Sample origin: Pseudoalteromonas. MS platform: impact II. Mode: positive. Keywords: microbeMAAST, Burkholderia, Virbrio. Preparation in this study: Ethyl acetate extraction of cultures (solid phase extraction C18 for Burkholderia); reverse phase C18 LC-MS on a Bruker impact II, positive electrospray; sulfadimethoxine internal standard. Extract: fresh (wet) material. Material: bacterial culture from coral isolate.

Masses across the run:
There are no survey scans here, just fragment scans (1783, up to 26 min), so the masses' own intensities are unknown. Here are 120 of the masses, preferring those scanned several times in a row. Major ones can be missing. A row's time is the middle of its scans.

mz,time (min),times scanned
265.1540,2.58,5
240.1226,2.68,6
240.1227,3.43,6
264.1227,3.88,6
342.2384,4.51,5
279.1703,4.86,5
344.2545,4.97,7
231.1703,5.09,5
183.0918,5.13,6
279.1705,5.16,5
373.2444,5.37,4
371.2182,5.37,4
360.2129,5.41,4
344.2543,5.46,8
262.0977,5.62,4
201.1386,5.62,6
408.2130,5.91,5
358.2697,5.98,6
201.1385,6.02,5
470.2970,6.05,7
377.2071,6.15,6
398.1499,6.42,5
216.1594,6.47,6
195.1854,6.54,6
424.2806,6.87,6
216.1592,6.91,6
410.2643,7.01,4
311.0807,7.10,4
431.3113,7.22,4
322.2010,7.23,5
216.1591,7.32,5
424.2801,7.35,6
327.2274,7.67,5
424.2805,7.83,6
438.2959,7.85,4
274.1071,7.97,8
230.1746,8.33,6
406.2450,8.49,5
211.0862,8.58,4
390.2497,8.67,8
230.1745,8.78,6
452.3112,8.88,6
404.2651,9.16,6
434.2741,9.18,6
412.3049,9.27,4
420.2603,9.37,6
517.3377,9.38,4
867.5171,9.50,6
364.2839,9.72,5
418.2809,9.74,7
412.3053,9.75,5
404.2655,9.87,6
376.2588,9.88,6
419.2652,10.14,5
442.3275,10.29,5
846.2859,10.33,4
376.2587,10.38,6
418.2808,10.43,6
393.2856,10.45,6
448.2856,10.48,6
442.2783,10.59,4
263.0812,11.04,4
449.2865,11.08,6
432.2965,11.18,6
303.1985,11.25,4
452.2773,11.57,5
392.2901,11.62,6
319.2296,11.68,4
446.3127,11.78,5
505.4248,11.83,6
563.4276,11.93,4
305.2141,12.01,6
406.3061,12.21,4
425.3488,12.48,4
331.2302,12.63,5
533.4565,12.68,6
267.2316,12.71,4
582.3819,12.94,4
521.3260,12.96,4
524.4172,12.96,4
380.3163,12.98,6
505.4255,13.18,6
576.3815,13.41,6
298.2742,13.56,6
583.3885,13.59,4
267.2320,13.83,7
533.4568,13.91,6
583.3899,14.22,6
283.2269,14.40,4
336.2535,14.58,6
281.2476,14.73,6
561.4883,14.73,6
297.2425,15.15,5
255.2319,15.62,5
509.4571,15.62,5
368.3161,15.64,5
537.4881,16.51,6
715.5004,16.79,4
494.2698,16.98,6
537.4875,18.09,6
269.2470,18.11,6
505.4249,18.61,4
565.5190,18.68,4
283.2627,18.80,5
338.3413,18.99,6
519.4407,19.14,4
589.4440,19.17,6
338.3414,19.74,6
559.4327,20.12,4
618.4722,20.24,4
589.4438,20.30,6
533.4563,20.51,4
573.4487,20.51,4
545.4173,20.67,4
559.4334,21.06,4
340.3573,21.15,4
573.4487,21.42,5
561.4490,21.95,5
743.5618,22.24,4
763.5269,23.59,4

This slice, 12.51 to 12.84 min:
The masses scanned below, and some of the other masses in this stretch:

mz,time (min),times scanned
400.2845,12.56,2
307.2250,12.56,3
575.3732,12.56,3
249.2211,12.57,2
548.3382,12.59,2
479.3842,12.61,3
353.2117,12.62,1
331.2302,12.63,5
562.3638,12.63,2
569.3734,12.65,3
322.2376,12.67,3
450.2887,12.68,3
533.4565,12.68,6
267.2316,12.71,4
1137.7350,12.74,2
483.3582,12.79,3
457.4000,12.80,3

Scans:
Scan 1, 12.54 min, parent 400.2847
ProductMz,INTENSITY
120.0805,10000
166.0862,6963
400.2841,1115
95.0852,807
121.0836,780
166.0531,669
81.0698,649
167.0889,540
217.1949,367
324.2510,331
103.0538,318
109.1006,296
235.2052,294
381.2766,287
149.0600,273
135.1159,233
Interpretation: Likely formula C25H37NO3 ([M+H]+, ion C25H38NO3+). (p = 0.94).
Peaks:
400.2841 = C25H38NO3+ precursor
166.0862 = C9H12NO2+
120.0805 = C8H10N+
95.0852 = C7H11+
81.0698 = C6H9+

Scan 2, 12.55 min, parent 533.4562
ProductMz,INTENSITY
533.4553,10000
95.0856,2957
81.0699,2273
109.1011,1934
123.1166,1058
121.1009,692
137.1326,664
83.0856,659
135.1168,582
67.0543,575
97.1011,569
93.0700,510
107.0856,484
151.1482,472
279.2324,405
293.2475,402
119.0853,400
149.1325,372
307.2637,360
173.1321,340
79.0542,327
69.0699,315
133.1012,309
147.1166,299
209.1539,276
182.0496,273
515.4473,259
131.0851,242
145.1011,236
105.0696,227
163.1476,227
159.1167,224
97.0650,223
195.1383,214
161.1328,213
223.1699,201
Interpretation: Tentative composition C34H61O4+. (p = 0.58).
Peaks:
533.4553 = C34H61O4+ precursor
515.4473 = C34H59O3+ loss of H2O
307.2637 = C20H35O2+
293.2475 = C19H33O2+
279.2324 = C18H31O2+
223.1699 = C14H23O2+
209.1539 = C13H21O2+
195.1383 = C12H19O2+
173.1321 = C13H17+
163.1476 = C12H19+
161.1328 = C12H17+
159.1167 = C12H15+
151.1482 = C11H19+
149.1325 = C11H17+
147.1166 = C11H15+
145.1011 = C11H13+
137.1326 = C10H17+
135.1168 = C10H15+
133.1012 = C10H13+
131.0851 = C10H11+
123.1166 = C9H15+
121.1009 = C9H13+
119.0853 = C9H11+
109.1011 = C8H13+
107.0856 = C8H11+
105.0696 = C8H9+
97.1011 = C7H13+
97.0650 = C6H9O+
95.0856 = C7H11+
93.0700 = C7H9+
83.0856 = C6H11+
81.0699 = C6H9+
79.0542 = C6H7+
69.0699 = C5H9+
67.0543 = C5H7+

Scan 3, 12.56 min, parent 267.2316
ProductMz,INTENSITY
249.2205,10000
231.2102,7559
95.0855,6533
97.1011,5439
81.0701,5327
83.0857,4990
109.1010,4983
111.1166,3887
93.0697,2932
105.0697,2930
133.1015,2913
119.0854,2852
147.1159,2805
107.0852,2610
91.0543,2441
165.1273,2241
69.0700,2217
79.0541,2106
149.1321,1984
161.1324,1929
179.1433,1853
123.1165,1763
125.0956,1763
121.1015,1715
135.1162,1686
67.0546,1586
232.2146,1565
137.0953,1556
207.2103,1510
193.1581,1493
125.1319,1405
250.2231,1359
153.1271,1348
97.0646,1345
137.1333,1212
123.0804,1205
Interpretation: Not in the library, but it fragments like FA 18:2 offset by -14.0157 = -CH2. So [M+H]+ of C17H30O2. Suggests one CH2 fewer (demethylated form or lower homolog). The formula is firmer than the structure.
Peaks:
249.2205 = C17H29O+ loss of H2O
231.2102 = C17H27+ loss of 2 H2O
207.2103 = C15H27+ loss of C2H4O2
193.1581 = C13H21O+ loss of C4H10O
179.1433 = C12H19O+ loss of C5H12O
165.1273 = C11H17O+ loss of C6H14O
153.1271 = C10H17O+ loss of C7H14O
149.1321 = C11H17+ loss of C6H14O2
137.1333 = C10H17+ loss of C7H14O2
137.0953 = C9H13O+ loss of C8H18O
135.1162 = C10H15+ loss of C7H16O2
133.1015 = C10H13+
125.1319 = C9H17+ loss of C8H14O2
125.0956 = C8H13O+ loss of C9H18O
123.1165 = C9H15+ loss of C8H16O2
123.0804 = C8H11O+ loss of C9H20O
121.1015 = C9H13+ loss of C8H18O2
119.0854 = C9H11+
111.1166 = C8H15+ loss of C9H16O2
109.1010 = C8H13+ loss of C9H18O2
107.0852 = C8H11+ loss of C9H20O2
105.0697 = C8H9+
97.1011 = C7H13+ loss of C10H18O2
97.0646 = C6H9O+ loss of C11H22O
95.0855 = C7H11+ loss of C10H20O2
93.0697 = C7H9+ loss of C10H22O2
91.0543 = C7H7+
83.0857 = C6H11+ loss of C11H20O2
81.0701 = C6H9+ loss of C11H22O2
79.0541 = C6H7+ loss of C11H24O2
69.0700 = C5H9+ loss of C12H22O2
67.0546 = C5H7+

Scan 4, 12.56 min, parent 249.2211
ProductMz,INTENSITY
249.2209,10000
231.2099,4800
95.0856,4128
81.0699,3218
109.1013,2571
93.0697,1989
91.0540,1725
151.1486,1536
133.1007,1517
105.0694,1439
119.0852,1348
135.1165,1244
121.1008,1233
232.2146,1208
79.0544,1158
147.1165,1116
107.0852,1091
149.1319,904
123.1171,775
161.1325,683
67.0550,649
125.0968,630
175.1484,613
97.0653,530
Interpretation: Composition C17H29O+; not identified further. (p = 1.00).
Peaks:
249.2209 = C17H29O+ precursor
231.2099 = C17H27+ loss of H2O
175.1484 = C13H19+ loss of C4H10O
161.1325 = C12H17+ loss of C5H12O
151.1486 = C11H19+ loss of C6H10O
149.1319 = C11H17+ loss of C6H12O
147.1165 = C11H15+ loss of C6H14O
135.1165 = C10H15+ loss of C7H14O
133.1007 = C10H13+ loss of C7H16O
125.0968 = C8H13O+ loss of C9H16
123.1171 = C9H15+ loss of C8H14O
121.1008 = C9H13+ loss of C8H16O
119.0852 = C9H11+ loss of C8H18O
109.1013 = C8H13+ loss of C9H16O
107.0852 = C8H11+ loss of C9H18O
105.0694 = C8H9+ loss of C9H20O
97.0653 = C6H9O+ loss of C11H20
95.0856 = C7H11+ loss of C10H18O
93.0697 = C7H9+ loss of C10H20O
91.0540 = C7H7+ loss of C10H22O
81.0699 = C6H9+ loss of C11H20O
79.0544 = C6H7+ loss of C11H22O
67.0550 = C5H7+ loss of C12H22O

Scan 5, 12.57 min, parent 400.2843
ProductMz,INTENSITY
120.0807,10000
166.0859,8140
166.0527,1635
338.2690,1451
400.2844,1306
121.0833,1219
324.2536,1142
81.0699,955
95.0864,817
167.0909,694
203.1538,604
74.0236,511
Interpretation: Likely formula C25H37NO3 ([M+H]+, ion C25H38NO3+). (p = 0.93). Class: Carboxylic acids and derivatives.
Peaks:
400.2844 = C25H38NO3+ precursor
324.2536 = C19H34NO3+ loss of C6H4
166.0859 = C9H12NO2+
120.0807 = C8H10N+
95.0864 = C7H11+
81.0699 = C6H9+
74.0236 = C2H4NO2+

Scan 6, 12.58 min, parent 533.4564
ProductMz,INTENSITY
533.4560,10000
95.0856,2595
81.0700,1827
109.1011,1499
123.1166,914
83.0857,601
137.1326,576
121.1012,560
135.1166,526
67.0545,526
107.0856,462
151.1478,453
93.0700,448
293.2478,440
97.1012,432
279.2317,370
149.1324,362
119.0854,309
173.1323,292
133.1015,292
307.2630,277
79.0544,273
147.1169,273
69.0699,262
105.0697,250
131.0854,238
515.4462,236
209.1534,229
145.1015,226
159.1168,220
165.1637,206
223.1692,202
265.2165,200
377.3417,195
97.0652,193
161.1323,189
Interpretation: Tentative composition C34H61O4+. (p = 0.58).
Peaks:
533.4560 = C34H61O4+ precursor
515.4462 = C34H59O3+ loss of H2O
377.3417 = C25H45O2+ loss of C9H16O2
307.2630 = C20H35O2+
293.2478 = C19H33O2+
279.2317 = C18H31O2+
265.2165 = C17H29O2+
223.1692 = C14H23O2+
209.1534 = C13H21O2+
173.1323 = C13H17+
165.1637 = C12H21+
161.1323 = C12H17+
159.1168 = C12H15+
151.1478 = C11H19+
149.1324 = C11H17+
147.1169 = C11H15+
145.1015 = C11H13+
137.1326 = C10H17+
135.1166 = C10H15+
133.1015 = C10H13+
131.0854 = C10H11+
123.1166 = C9H15+
121.1012 = C9H13+
119.0854 = C9H11+
109.1011 = C8H13+
107.0856 = C8H11+
105.0697 = C8H9+
97.1012 = C7H13+
97.0652 = C6H9O+
95.0856 = C7H11+
93.0700 = C7H9+
83.0857 = C6H11+
81.0700 = C6H9+
79.0544 = C6H7+
69.0699 = C5H9+
67.0545 = C5H7+

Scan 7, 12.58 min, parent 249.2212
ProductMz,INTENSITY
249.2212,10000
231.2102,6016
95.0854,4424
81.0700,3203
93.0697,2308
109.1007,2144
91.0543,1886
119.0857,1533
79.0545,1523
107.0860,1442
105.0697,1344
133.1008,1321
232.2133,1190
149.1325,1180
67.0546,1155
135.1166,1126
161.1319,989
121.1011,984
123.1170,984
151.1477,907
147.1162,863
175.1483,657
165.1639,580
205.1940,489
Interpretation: Composition C17H29O+; not identified further. (p = 1.00).
Peaks:
249.2212 = C17H29O+ precursor
231.2102 = C17H27+ loss of H2O
175.1483 = C13H19+ loss of C4H10O
165.1639 = C12H21+ loss of C5H8O
161.1319 = C12H17+ loss of C5H12O
151.1477 = C11H19+ loss of C6H10O
149.1325 = C11H17+ loss of C6H12O
147.1162 = C11H15+ loss of C6H14O
135.1166 = C10H15+ loss of C7H14O
133.1008 = C10H13+ loss of C7H16O
123.1170 = C9H15+ loss of C8H14O
121.1011 = C9H13+ loss of C8H16O
119.0857 = C9H11+ loss of C8H18O
109.1007 = C8H13+ loss of C9H16O
107.0860 = C8H11+ loss of C9H18O
105.0697 = C8H9+ loss of C9H20O
95.0854 = C7H11+ loss of C10H18O
93.0697 = C7H9+ loss of C10H20O
91.0543 = C7H7+ loss of C10H22O
81.0700 = C6H9+ loss of C11H20O
79.0545 = C6H7+ loss of C11H22O
67.0546 = C5H7+ loss of C12H22O

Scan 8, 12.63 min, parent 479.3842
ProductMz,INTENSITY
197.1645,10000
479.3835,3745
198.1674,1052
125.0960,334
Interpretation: Formula candidates: C28H51N2O4+, score 0.84. Top candidate: [M+H]+ of C28H50N2O4.

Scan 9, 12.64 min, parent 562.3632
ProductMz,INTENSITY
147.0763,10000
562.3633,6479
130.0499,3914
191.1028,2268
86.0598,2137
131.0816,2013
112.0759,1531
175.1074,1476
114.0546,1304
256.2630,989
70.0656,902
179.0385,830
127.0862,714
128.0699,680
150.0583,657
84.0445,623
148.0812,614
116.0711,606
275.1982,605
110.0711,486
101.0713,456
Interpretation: Small ions: 147.0763 C5H11N2O3+, 131.0816 C5H11N2O2+, 130.0499 C5H8NO3+, 116.0711 C5H10NO2+, 114.0546 C5H8NO2+, 112.0759 C6H10NO+, 86.0598 C4H8NO+, 84.0445 C4H6NO+, 70.0656 C4H8N+.

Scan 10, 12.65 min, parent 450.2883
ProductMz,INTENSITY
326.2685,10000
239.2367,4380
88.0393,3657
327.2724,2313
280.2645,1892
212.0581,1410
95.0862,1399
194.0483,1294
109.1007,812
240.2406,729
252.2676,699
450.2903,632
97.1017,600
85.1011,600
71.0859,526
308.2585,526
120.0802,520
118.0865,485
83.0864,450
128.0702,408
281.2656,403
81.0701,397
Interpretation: Tentative composition C22H44NO6S+. (p = 0.72).
Peaks:
450.2903 = C22H44NO6S+ precursor
326.2685 = C19H36NO3+ loss of C3H8O3S
308.2585 = C19H34NO2+
280.2645 = C18H34NO+ loss of C4H10O5S
239.2367 = C16H31O+
212.0581 = C6H14NO5S+
194.0483 = C6H12NO4S+
128.0702 = C6H10NO2+
120.0802 = C8H10N+
118.0865 = C5H12NO2+
109.1007 = C8H13+
97.1017 = C7H13+
95.0862 = C7H11+
88.0393 = C3H6NO2+
85.1011 = C6H13+
83.0864 = C6H11+
71.0859 = C5H11+

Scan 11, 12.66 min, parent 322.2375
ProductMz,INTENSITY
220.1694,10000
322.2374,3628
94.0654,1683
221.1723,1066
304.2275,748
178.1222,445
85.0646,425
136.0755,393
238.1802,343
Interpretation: Composition C19H32NO3+; not identified further. (p = 0.98).
Peaks:
322.2374 = C19H32NO3+ precursor
304.2275 = C19H30NO2+ loss of H2O
220.1694 = C14H22NO+ loss of C5H10O2
178.1222 = C11H16NO+ loss of C8H16O2
94.0654 = C6H8N+
85.0646 = C5H9O+

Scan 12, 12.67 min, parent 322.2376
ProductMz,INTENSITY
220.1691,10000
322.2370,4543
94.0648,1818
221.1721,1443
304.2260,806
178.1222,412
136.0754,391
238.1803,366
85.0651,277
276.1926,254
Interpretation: Composition C19H32NO3+; not identified further. (p = 0.98).
Peaks:
322.2370 = C19H32NO3+ precursor
304.2260 = C19H30NO2+ loss of H2O
220.1691 = C14H22NO+ loss of C5H10O2
178.1222 = C11H16NO+ loss of C8H16O2
94.0648 = C6H8N+

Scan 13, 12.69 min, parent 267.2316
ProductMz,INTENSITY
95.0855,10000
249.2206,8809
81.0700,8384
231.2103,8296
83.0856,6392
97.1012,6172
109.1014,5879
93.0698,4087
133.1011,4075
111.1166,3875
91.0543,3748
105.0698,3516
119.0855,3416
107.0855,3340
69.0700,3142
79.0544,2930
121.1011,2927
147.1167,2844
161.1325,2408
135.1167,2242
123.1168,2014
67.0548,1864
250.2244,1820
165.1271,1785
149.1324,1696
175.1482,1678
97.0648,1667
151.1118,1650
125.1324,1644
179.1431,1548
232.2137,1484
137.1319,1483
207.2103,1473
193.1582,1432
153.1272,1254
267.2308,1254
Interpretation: Composition C17H31O2+; not identified further. (p = 0.99).
Peaks:
267.2308 = C17H31O2+ precursor
249.2206 = C17H29O+ loss of H2O
231.2103 = C17H27+ loss of 2 H2O
207.2103 = C15H27+ loss of C2H4O2
193.1582 = C13H21O+ loss of C4H10O
179.1431 = C12H19O+ loss of C5H12O
165.1271 = C11H17O+ loss of C6H14O
153.1272 = C10H17O+ loss of C7H14O
151.1118 = C10H15O+ loss of C7H16O
149.1324 = C11H17+ loss of C6H14O2
137.1319 = C10H17+ loss of C7H14O2
135.1167 = C10H15+ loss of C7H16O2
133.1011 = C10H13+
125.1324 = C9H17+ loss of C8H14O2
123.1168 = C9H15+ loss of C8H16O2
121.1011 = C9H13+ loss of C8H18O2
119.0855 = C9H11+
111.1166 = C8H15+ loss of C9H16O2
109.1014 = C8H13+ loss of C9H18O2
107.0855 = C8H11+ loss of C9H20O2
105.0698 = C8H9+
97.1012 = C7H13+ loss of C10H18O2
97.0648 = C6H9O+ loss of C11H22O
95.0855 = C7H11+ loss of C10H20O2
93.0698 = C7H9+ loss of C10H22O2
91.0543 = C7H7+
83.0856 = C6H11+ loss of C11H20O2
81.0700 = C6H9+ loss of C11H22O2
79.0544 = C6H7+ loss of C11H24O2
69.0700 = C5H9+ loss of C12H22O2
67.0548 = C5H7+

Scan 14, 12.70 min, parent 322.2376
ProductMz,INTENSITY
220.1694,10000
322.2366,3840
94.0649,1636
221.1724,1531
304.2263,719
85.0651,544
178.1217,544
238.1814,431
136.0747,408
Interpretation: Composition C19H32NO3+; not identified further. (p = 0.98).
Peaks:
322.2366 = C19H32NO3+ precursor
304.2263 = C19H30NO2+ loss of H2O
220.1694 = C14H22NO+ loss of C5H10O2
94.0649 = C6H8N+
85.0651 = C5H9O+

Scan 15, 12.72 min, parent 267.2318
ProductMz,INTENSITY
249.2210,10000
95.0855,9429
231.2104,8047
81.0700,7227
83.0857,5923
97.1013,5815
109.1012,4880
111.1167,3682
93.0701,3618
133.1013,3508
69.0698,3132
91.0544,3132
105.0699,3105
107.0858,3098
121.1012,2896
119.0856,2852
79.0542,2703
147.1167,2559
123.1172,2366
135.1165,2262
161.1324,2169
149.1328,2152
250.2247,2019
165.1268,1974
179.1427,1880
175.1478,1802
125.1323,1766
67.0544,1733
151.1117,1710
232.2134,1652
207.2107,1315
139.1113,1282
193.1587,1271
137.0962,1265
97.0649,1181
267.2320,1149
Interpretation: Composition C17H31O2+; not identified further. (p = 0.99).
Peaks:
267.2320 = C17H31O2+ precursor
249.2210 = C17H29O+ loss of H2O
231.2104 = C17H27+ loss of 2 H2O
207.2107 = C15H27+ loss of C2H4O2
193.1587 = C13H21O+ loss of C4H10O
179.1427 = C12H19O+ loss of C5H12O
165.1268 = C11H17O+ loss of C6H14O
151.1117 = C10H15O+ loss of C7H16O
149.1328 = C11H17+ loss of C6H14O2
139.1113 = C9H15O+ loss of C8H16O
137.0962 = C9H13O+ loss of C8H18O
135.1165 = C10H15+ loss of C7H16O2
133.1013 = C10H13+
125.1323 = C9H17+ loss of C8H14O2
123.1172 = C9H15+ loss of C8H16O2
121.1012 = C9H13+ loss of C8H18O2
119.0856 = C9H11+
111.1167 = C8H15+ loss of C9H16O2
109.1012 = C8H13+ loss of C9H18O2
107.0858 = C8H11+ loss of C9H20O2
105.0699 = C8H9+
97.1013 = C7H13+ loss of C10H18O2
97.0649 = C6H9O+ loss of C11H22O
95.0855 = C7H11+ loss of C10H20O2
93.0701 = C7H9+ loss of C10H22O2
91.0544 = C7H7+
83.0857 = C6H11+ loss of C11H20O2
81.0700 = C6H9+ loss of C11H22O2
79.0542 = C6H7+ loss of C11H24O2
69.0698 = C5H9+ loss of C12H22O2
67.0544 = C5H7+

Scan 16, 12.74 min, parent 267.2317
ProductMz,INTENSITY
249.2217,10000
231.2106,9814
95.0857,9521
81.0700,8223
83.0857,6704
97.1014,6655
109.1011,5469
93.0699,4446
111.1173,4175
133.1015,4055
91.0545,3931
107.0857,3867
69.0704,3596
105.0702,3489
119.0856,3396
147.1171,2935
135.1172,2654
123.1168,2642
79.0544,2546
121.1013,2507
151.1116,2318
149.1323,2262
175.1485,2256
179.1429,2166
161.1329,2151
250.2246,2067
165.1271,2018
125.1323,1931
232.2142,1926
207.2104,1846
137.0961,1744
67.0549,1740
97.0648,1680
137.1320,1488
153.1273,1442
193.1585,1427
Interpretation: Composition C17H31O2+; not identified further. (p = 1.00).
Peaks:
249.2217 = C17H29O+ loss of H2O
231.2106 = C17H27+ loss of 2 H2O
207.2104 = C15H27+ loss of C2H4O2
193.1585 = C13H21O+ loss of C4H10O
179.1429 = C12H19O+ loss of C5H12O
165.1271 = C11H17O+ loss of C6H14O
153.1273 = C10H17O+ loss of C7H14O
151.1116 = C10H15O+ loss of C7H16O
149.1323 = C11H17+ loss of C6H14O2
137.1320 = C10H17+ loss of C7H14O2
137.0961 = C9H13O+ loss of C8H18O
135.1172 = C10H15+ loss of C7H16O2
133.1015 = C10H13+
125.1323 = C9H17+ loss of C8H14O2
123.1168 = C9H15+ loss of C8H16O2
121.1013 = C9H13+ loss of C8H18O2
119.0856 = C9H11+
111.1173 = C8H15+ loss of C9H16O2
109.1011 = C8H13+ loss of C9H18O2
107.0857 = C8H11+ loss of C9H20O2
105.0702 = C8H9+
97.1014 = C7H13+ loss of C10H18O2
97.0648 = C6H9O+ loss of C11H22O
95.0857 = C7H11+ loss of C10H20O2
93.0699 = C7H9+ loss of C10H22O2
91.0545 = C7H7+
83.0857 = C6H11+ loss of C11H20O2
81.0700 = C6H9+ loss of C11H22O2
79.0544 = C6H7+ loss of C11H24O2
69.0704 = C5H9+ loss of C12H22O2
67.0549 = C5H7+

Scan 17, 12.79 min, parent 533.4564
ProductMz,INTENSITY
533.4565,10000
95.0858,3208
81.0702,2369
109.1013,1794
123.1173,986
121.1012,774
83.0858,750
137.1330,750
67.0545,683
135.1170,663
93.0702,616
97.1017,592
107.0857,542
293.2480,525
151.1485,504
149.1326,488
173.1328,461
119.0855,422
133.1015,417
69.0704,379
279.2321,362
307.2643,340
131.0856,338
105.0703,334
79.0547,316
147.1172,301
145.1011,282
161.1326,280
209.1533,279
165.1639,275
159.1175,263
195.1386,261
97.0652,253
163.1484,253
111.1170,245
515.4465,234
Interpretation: Tentative composition C34H61O4+. (p = 0.58).
Peaks:
533.4565 = C34H61O4+ precursor
515.4465 = C34H59O3+ loss of H2O
307.2643 = C20H35O2+
293.2480 = C19H33O2+
279.2321 = C18H31O2+
209.1533 = C13H21O2+
195.1386 = C12H19O2+
173.1328 = C13H17+
165.1639 = C12H21+
163.1484 = C12H19+
161.1326 = C12H17+
159.1175 = C12H15+
151.1485 = C11H19+
149.1326 = C11H17+
147.1172 = C11H15+
145.1011 = C11H13+
137.1330 = C10H17+
135.1170 = C10H15+
133.1015 = C10H13+
131.0856 = C10H11+
123.1173 = C9H15+
121.1012 = C9H13+
119.0855 = C9H11+
111.1170 = C8H15+
109.1013 = C8H13+
107.0857 = C8H11+
105.0703 = C8H9+
97.1017 = C7H13+
97.0652 = C6H9O+
95.0858 = C7H11+
93.0702 = C7H9+
83.0858 = C6H11+
81.0702 = C6H9+
79.0547 = C6H7+
69.0704 = C5H9+
67.0545 = C5H7+

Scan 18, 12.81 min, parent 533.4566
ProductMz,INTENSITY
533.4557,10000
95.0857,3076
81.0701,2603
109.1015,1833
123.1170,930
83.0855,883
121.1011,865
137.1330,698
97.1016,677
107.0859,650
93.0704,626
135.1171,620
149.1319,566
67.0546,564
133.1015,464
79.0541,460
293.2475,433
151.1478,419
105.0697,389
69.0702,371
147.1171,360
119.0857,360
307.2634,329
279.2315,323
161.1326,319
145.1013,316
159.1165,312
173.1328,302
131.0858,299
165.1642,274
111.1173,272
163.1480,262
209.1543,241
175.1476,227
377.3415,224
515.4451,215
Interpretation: Tentative composition C34H61O4+. (p = 0.58).
Peaks:
533.4557 = C34H61O4+ precursor
515.4451 = C34H59O3+ loss of H2O
377.3415 = C25H45O2+ loss of C9H16O2
307.2634 = C20H35O2+
293.2475 = C19H33O2+
279.2315 = C18H31O2+
209.1543 = C13H21O2+
175.1476 = C13H19+
173.1328 = C13H17+
165.1642 = C12H21+
163.1480 = C12H19+
161.1326 = C12H17+
159.1165 = C12H15+
151.1478 = C11H19+
149.1319 = C11H17+
147.1171 = C11H15+
145.1013 = C11H13+
137.1330 = C10H17+
135.1171 = C10H15+
133.1015 = C10H13+
131.0858 = C10H11+
123.1170 = C9H15+
121.1011 = C9H13+
119.0857 = C9H11+
111.1173 = C8H15+
109.1015 = C8H13+
107.0859 = C8H11+
105.0697 = C8H9+
97.1016 = C7H13+
95.0857 = C7H11+
93.0704 = C7H9+
83.0855 = C6H11+
81.0701 = C6H9+
79.0541 = C6H7+
69.0702 = C5H9+
67.0546 = C5H7+

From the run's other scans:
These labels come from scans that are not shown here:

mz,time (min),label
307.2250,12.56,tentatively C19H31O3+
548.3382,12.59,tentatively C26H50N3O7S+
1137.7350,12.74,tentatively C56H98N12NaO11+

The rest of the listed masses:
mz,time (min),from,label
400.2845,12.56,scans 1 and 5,probably C25H37NO3 [M+H]+
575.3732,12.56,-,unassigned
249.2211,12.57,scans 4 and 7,C17H29O+
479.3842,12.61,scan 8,unassigned
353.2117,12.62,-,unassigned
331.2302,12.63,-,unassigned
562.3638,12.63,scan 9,unassigned
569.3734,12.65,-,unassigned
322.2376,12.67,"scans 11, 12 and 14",C19H32NO3+
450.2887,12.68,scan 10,tentatively C22H44NO6S+
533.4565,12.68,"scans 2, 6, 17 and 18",tentatively C34H61O4+
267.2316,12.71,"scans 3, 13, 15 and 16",probably C17H30O2 [M+H]+
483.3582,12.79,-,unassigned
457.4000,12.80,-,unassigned